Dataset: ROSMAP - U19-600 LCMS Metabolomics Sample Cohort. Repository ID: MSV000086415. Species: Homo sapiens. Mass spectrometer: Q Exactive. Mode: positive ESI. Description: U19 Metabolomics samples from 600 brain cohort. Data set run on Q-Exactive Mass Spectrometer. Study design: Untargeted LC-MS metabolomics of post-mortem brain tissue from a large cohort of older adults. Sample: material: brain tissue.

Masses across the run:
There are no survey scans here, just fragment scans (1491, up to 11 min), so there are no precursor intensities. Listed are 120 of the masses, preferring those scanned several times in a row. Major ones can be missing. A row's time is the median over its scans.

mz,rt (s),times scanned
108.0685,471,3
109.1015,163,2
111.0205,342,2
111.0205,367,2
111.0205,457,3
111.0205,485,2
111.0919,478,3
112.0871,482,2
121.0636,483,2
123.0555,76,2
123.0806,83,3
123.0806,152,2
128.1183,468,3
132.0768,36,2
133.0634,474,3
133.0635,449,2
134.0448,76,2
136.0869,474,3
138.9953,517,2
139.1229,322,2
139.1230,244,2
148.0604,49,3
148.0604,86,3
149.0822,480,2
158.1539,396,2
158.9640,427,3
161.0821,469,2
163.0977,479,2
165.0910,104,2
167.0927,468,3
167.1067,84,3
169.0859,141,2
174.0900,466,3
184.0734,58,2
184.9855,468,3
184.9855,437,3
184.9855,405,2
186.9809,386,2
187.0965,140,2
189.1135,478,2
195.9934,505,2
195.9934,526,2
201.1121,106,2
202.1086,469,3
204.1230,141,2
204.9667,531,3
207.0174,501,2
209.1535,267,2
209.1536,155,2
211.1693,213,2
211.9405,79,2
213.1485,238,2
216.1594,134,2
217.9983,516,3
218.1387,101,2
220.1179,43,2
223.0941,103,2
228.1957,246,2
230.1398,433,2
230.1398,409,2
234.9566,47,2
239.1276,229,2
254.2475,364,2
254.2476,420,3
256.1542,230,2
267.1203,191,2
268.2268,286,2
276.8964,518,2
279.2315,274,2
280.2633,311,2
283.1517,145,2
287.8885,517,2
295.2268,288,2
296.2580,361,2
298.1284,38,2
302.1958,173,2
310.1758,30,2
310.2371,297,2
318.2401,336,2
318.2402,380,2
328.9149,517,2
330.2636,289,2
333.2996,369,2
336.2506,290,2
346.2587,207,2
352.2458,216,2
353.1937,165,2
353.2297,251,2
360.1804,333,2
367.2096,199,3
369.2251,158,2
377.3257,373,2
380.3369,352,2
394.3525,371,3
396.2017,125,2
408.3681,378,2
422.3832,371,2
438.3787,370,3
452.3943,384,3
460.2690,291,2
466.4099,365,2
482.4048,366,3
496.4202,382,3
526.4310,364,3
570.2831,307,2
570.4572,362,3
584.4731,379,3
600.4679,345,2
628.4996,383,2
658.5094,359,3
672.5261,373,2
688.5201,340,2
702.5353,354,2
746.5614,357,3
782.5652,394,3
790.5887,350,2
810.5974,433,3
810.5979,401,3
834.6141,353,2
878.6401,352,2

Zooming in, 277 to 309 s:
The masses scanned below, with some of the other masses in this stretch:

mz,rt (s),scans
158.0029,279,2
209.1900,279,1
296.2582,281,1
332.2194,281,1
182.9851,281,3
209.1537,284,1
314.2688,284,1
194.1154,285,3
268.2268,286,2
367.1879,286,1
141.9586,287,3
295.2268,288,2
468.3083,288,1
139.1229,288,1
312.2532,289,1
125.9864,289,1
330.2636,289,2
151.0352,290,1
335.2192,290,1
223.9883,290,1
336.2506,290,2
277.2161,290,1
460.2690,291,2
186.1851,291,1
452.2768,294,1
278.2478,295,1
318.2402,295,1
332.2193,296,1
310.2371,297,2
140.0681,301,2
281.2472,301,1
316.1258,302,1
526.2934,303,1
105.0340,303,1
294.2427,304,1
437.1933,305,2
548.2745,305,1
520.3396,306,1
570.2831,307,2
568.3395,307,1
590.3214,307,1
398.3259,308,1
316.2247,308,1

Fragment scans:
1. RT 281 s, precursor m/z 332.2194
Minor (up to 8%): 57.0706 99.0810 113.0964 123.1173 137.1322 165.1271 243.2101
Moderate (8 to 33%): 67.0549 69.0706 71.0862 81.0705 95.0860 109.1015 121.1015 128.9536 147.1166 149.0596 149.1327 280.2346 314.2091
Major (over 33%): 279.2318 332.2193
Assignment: Ion formula probably C18H31NNaO3+. This scan alone may not settle the call.
Fragment ions:
  57.0706 C4H9+
  67.0549 C5H7+
  69.0706 C5H9+
  71.0862 C5H11+
  81.0705 C6H9+
  95.0860 C7H11+
  99.0810 C6H11O+
  109.1015 C8H13+
  113.0964 C7H13O+
  121.1015 C9H13+
  123.1173 C9H15+
  137.1322 C10H17+
  147.1166 C11H15+
  149.0596 C9H9O2+
  149.1327 C11H17+
  165.1271 C11H17O+
  279.2318 C18H31O2+ loss of NNaO
  314.2091 C18H29NNaO2+ loss of H2O
  332.2193 precursor

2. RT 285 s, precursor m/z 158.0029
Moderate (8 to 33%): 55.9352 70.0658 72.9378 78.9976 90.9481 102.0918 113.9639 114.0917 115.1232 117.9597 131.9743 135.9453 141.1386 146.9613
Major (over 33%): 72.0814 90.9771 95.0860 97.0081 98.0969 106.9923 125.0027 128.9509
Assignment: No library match. No formula scored well.

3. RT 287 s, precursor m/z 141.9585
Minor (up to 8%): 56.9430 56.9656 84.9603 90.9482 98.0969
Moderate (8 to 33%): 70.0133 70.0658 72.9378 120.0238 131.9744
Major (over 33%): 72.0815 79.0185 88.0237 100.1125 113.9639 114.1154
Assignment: Probably not a sample metabolite as such: iron adduct ion, FeC3H4NO2+. This scan alone may not settle the call.

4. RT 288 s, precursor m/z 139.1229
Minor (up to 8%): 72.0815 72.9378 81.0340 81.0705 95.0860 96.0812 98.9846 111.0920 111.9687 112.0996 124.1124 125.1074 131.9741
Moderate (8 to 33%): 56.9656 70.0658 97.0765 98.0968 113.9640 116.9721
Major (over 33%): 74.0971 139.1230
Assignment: Ion formula probably C8H15N2+. The call may need more than this one scan.
Fragment ions:
  70.0658 C4H8N+ loss of C4H7N
  72.0815 C4H10N+ loss of C4H5N
  74.0971 C4H12N+ loss of C4H3N
  81.0705 C6H9+ loss of C2H6N2
  95.0860 C7H11+ loss of CH4N2
  96.0812 C6H10N+ loss of C2H5N
  97.0765 C5H9N2+ loss of C3H6
  98.0968 C6H12N+ loss of C2H3N
  111.0920 C6H11N2+ loss of C2H4
  125.1074 C7H13N2+ loss of CH2
  139.1230 precursor

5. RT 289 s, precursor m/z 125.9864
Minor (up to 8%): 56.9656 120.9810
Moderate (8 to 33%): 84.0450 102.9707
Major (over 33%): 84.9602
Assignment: Probably not a sample metabolite as such: calcium adduct ion, CaC3H4NO2+.

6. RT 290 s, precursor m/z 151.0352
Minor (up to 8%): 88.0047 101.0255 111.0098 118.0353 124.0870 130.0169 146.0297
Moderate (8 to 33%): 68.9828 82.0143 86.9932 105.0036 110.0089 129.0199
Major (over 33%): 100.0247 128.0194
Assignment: Probably not a sample metabolite as such: magnesium adduct ion, MgC5H7N2O2+.

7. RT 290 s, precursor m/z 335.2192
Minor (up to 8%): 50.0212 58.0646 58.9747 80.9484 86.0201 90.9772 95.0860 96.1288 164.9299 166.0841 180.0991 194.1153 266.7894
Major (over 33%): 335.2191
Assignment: The ion is C18H32NaO4+. Another ion of the same compound would help confirm this.

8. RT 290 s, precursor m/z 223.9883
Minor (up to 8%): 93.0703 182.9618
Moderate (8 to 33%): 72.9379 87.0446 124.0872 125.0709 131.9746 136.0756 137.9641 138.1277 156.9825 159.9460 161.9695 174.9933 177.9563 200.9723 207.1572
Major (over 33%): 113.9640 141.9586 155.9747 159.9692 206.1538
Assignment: Reads as inorganic or metal-containing ion.

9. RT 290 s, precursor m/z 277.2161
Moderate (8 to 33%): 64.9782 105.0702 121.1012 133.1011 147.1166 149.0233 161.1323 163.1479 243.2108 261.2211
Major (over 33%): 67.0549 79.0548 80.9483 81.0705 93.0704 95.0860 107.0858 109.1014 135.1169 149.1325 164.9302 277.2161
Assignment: The ion is C18H29O2+. Possibly formed in the source.
Fragment ions:
  67.0549 C5H7+
  79.0548 C6H7+
  81.0705 C6H9+
  93.0704 C7H9+
  95.0860 C7H11+
  105.0702 C8H9+
  107.0858 C8H11+
  109.1014 C8H13+
  121.1012 C9H13+
  133.1011 C10H13+
  135.1169 C10H15+
  147.1166 C11H15+
  149.1325 C11H17+
  161.1323 C12H17+
  163.1479 C12H19+
  277.2161 precursor

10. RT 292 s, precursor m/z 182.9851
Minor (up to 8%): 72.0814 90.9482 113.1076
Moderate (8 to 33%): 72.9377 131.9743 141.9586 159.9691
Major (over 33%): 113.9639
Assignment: Reads as inorganic or metal-containing ion.

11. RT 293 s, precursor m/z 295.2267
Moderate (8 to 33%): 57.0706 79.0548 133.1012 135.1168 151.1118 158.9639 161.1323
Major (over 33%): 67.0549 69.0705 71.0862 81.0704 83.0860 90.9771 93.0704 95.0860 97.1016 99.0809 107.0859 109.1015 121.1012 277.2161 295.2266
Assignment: Likely formula C18H30O3 ([M+H]+, ion C18H31O3+).
Fragment ions:
  57.0706 C4H9+
  67.0549 C5H7+
  69.0705 C5H9+
  71.0862 C5H11+
  79.0548 C6H7+
  81.0704 C6H9+
  83.0860 C6H11+
  93.0704 C7H9+
  95.0860 C7H11+
  97.1016 C7H13+
  99.0809 C6H11O+
  107.0859 C8H11+
  109.1015 C8H13+
  121.1012 C9H13+
  133.1012 C10H13+
  135.1168 C10H15+
  151.1118 C10H15O+
  161.1323 C12H17+
  277.2161 C18H29O2+ loss of H2O
  295.2266 precursor

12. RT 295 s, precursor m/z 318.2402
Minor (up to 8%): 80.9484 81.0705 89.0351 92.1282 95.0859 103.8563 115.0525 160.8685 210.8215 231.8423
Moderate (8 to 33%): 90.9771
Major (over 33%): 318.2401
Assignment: The ion is C18H33NNaO2+. Another ion of the same compound would help confirm this.

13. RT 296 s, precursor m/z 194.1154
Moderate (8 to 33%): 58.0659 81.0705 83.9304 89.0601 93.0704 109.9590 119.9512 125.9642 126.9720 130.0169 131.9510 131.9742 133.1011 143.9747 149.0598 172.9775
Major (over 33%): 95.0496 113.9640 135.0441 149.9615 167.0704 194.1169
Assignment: Reads as inorganic or metal-containing ion. This scan alone may not settle the call.

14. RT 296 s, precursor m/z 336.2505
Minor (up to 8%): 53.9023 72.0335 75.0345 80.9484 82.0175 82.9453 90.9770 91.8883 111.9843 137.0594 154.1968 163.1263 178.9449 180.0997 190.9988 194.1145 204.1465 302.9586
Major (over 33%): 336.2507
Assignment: Ion formula probably C18H35NNaO3+. This scan alone may not settle the call.

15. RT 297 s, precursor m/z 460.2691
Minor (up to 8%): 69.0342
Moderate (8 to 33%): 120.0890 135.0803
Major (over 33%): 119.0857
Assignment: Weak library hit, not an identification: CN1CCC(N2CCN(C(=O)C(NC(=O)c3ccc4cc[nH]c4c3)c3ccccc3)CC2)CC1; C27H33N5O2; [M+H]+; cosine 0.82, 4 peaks. Tentative formulas, best first: C26H38NO6+ 0.44. By mass alone: 135.0803 C9H11O+, 119.0857 C9H11+.

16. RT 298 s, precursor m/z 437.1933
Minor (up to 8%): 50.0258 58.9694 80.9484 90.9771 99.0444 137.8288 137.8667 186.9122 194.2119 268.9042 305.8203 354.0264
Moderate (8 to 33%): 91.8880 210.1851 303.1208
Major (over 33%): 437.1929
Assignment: Ion formula probably C24H30NaO6+. This scan alone may not settle the call.

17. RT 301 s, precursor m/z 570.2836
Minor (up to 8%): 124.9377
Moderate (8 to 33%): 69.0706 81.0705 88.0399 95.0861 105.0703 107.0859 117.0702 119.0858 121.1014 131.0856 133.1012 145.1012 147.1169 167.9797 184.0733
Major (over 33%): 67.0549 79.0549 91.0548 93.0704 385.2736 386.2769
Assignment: Probably LPS 22:6, C28H44NO9P, as [M+H]+.
Fragment ions:
  67.0549 C5H7+
  69.0706 C5H9+
  79.0549 C6H7+
  81.0705 C6H9+
  88.0399 C3H6NO2+
  91.0548 C7H7+
  93.0704 C7H9+
  95.0861 C7H11+
  105.0703 C8H9+
  107.0859 C8H11+
  117.0702 C9H9+
  119.0858 C9H11+
  121.1014 C9H13+
  131.0856 C10H11+
  133.1012 C10H13+
  145.1012 C11H13+
  147.1169 C11H15+
  184.0733 C5H15NO4P+
  385.2736 C25H37O3+

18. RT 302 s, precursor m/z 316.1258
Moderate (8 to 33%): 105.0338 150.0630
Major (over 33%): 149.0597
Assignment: Ion formula probably C18H19O5+. The selected precursor is its M+1 isotope peak.

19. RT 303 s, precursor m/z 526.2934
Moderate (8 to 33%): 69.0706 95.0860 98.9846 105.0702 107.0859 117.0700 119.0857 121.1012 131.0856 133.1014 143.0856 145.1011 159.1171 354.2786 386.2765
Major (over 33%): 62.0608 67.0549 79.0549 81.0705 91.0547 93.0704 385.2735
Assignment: [M+H]+ of LPE 22:6, C27H44NO7P (rule-based lipid annotation). Double-bond position and branching are not determined.
Fragment ions:
  62.0608 C2H8NO+
  67.0549 C5H7+
  69.0706 C5H9+
  79.0549 C6H7+
  81.0705 C6H9+
  91.0547 C7H7+
  93.0704 C7H9+
  95.0860 C7H11+
  98.9846 H4O4P+
  105.0702 C8H9+
  107.0859 C8H11+
  117.0700 C9H9+
  119.0857 C9H11+
  121.1012 C9H13+
  131.0856 C10H11+
  133.1014 C10H13+
  143.0856 C11H11+
  145.1011 C11H13+
  159.1171 C12H15+

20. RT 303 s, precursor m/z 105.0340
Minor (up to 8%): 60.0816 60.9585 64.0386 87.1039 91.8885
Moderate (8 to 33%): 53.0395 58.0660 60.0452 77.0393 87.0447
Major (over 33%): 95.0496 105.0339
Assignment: Ion formula probably C7H5O+.

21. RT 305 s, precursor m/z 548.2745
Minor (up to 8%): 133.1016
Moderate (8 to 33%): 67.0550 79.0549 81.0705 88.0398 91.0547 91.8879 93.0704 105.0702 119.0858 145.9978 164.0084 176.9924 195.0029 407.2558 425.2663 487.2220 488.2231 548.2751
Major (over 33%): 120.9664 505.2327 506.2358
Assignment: Elutes with scan 19, and together they fit one molecule, C27H44NO7P, as [M+H]+ there and [M+Na]+ here. Probably LPE 22:6, C27H44NO7P, as [M+Na]+.
Fragment ions:
  67.0550 C5H7+
  79.0549 C6H7+
  81.0705 C6H9+
  88.0398 C3H6NO2+
  91.0547 C7H7+
  93.0704 C7H9+
  105.0702 C8H9+
  119.0858 C9H11+
  133.1016 C10H13+
  145.9978 C2H6NNaO3P+
  164.0084 C2H8NNaO4P+
  176.9924 C3H7NaO5P+
  195.0029 C3H9NaO6P+
  407.2558 C25H36NaO3+
  487.2220 C25H37NaO6P+ loss of C2H7NO
  505.2327 C25H39NaO7P+ loss of C2H5N
  548.2751 precursor

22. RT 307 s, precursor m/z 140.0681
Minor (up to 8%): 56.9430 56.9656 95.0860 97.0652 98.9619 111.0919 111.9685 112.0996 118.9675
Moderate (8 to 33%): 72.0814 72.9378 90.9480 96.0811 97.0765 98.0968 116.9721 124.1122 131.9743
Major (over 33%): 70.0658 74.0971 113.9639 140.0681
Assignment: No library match. No formula scored well. By mass alone: 72.0814 C4H10N+.

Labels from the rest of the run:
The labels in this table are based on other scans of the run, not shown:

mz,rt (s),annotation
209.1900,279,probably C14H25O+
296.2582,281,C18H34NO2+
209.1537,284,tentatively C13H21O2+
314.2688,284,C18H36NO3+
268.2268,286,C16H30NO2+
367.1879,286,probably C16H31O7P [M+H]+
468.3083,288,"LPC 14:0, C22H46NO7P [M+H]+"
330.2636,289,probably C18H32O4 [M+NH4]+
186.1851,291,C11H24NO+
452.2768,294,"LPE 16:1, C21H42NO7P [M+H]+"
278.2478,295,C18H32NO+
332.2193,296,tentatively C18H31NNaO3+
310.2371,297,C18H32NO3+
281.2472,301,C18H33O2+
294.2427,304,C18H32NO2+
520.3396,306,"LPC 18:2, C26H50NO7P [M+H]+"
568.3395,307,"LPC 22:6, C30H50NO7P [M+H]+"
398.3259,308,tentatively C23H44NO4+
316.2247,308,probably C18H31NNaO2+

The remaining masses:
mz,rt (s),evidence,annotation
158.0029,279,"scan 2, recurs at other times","no label (perhaps background, or a peak's tail)"
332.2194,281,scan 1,tentatively C18H31NNaO3+
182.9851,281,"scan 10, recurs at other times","probably an inorganic or metal-containing ion (perhaps background, or a peak's tail)"
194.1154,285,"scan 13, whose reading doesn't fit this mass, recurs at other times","no label (perhaps background, or a peak's tail)"
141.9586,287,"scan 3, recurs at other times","probably an iron adduct ion (perhaps background, or a peak's tail)"
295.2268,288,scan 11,probably C18H30O3 [M+H]+
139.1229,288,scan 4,tentatively C8H15N2+
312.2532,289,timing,probably [M+NH4]+ of the molecule that gives 295.2268 (C18H30O3)
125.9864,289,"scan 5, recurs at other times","probably a calcium adduct ion (perhaps background, or a peak's tail)"
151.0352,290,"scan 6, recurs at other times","probably a magnesium adduct ion (perhaps background, or a peak's tail)"
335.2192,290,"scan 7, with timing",probably [M+Na]+ of the molecule that gives 330.2636 (C18H32O4)
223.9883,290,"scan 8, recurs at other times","probably an inorganic or metal-containing ion (perhaps background, or a peak's tail)"
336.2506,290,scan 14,tentatively C18H35NNaO3+
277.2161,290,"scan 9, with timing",probably [M+H-H2O]+ of the molecule that gives 295.2268 (C18H30O3)
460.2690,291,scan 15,no label
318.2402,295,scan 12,probably C18H33NNaO2+
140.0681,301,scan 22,no label
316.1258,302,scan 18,perhaps an isotope peak of C18H19O5+
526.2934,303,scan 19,"LPE 22:6, C27H44NO7P [M+H]+"
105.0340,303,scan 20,tentatively C7H5O+
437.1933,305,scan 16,tentatively C24H30NaO6+
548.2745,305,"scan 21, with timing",probably [M+Na]+ of the molecule that gives 526.2934 (LPE 22:6)
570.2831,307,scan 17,"likely LPS 22:6, C28H44NO9P [M+H]+"
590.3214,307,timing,probably [M+Na]+ of the molecule that gives 568.3395 (LPC 22:6)

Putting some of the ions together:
- At 288 s, 3 masses probably come from one molecule, C18H30O3: 295.2268 [M+H]+, 312.2532 [M+NH4]+ and 277.2161 [M+H-H2O]+.
- At 289 s, 2 masses probably come from one molecule, C18H32O4: 330.2636 [M+NH4]+ and 335.2192 [M+Na]+.
- At 303 s, 2 masses probably come from one molecule, LPE 22:6 (C27H44NO7P): 526.2934 [M+H]+ and 548.2745 [M+Na]+.
- At 307 s, 2 masses probably come from one molecule, LPC 22:6 (C30H50NO7P): 568.3395 [M+H]+ and 590.3214 [M+Na]+.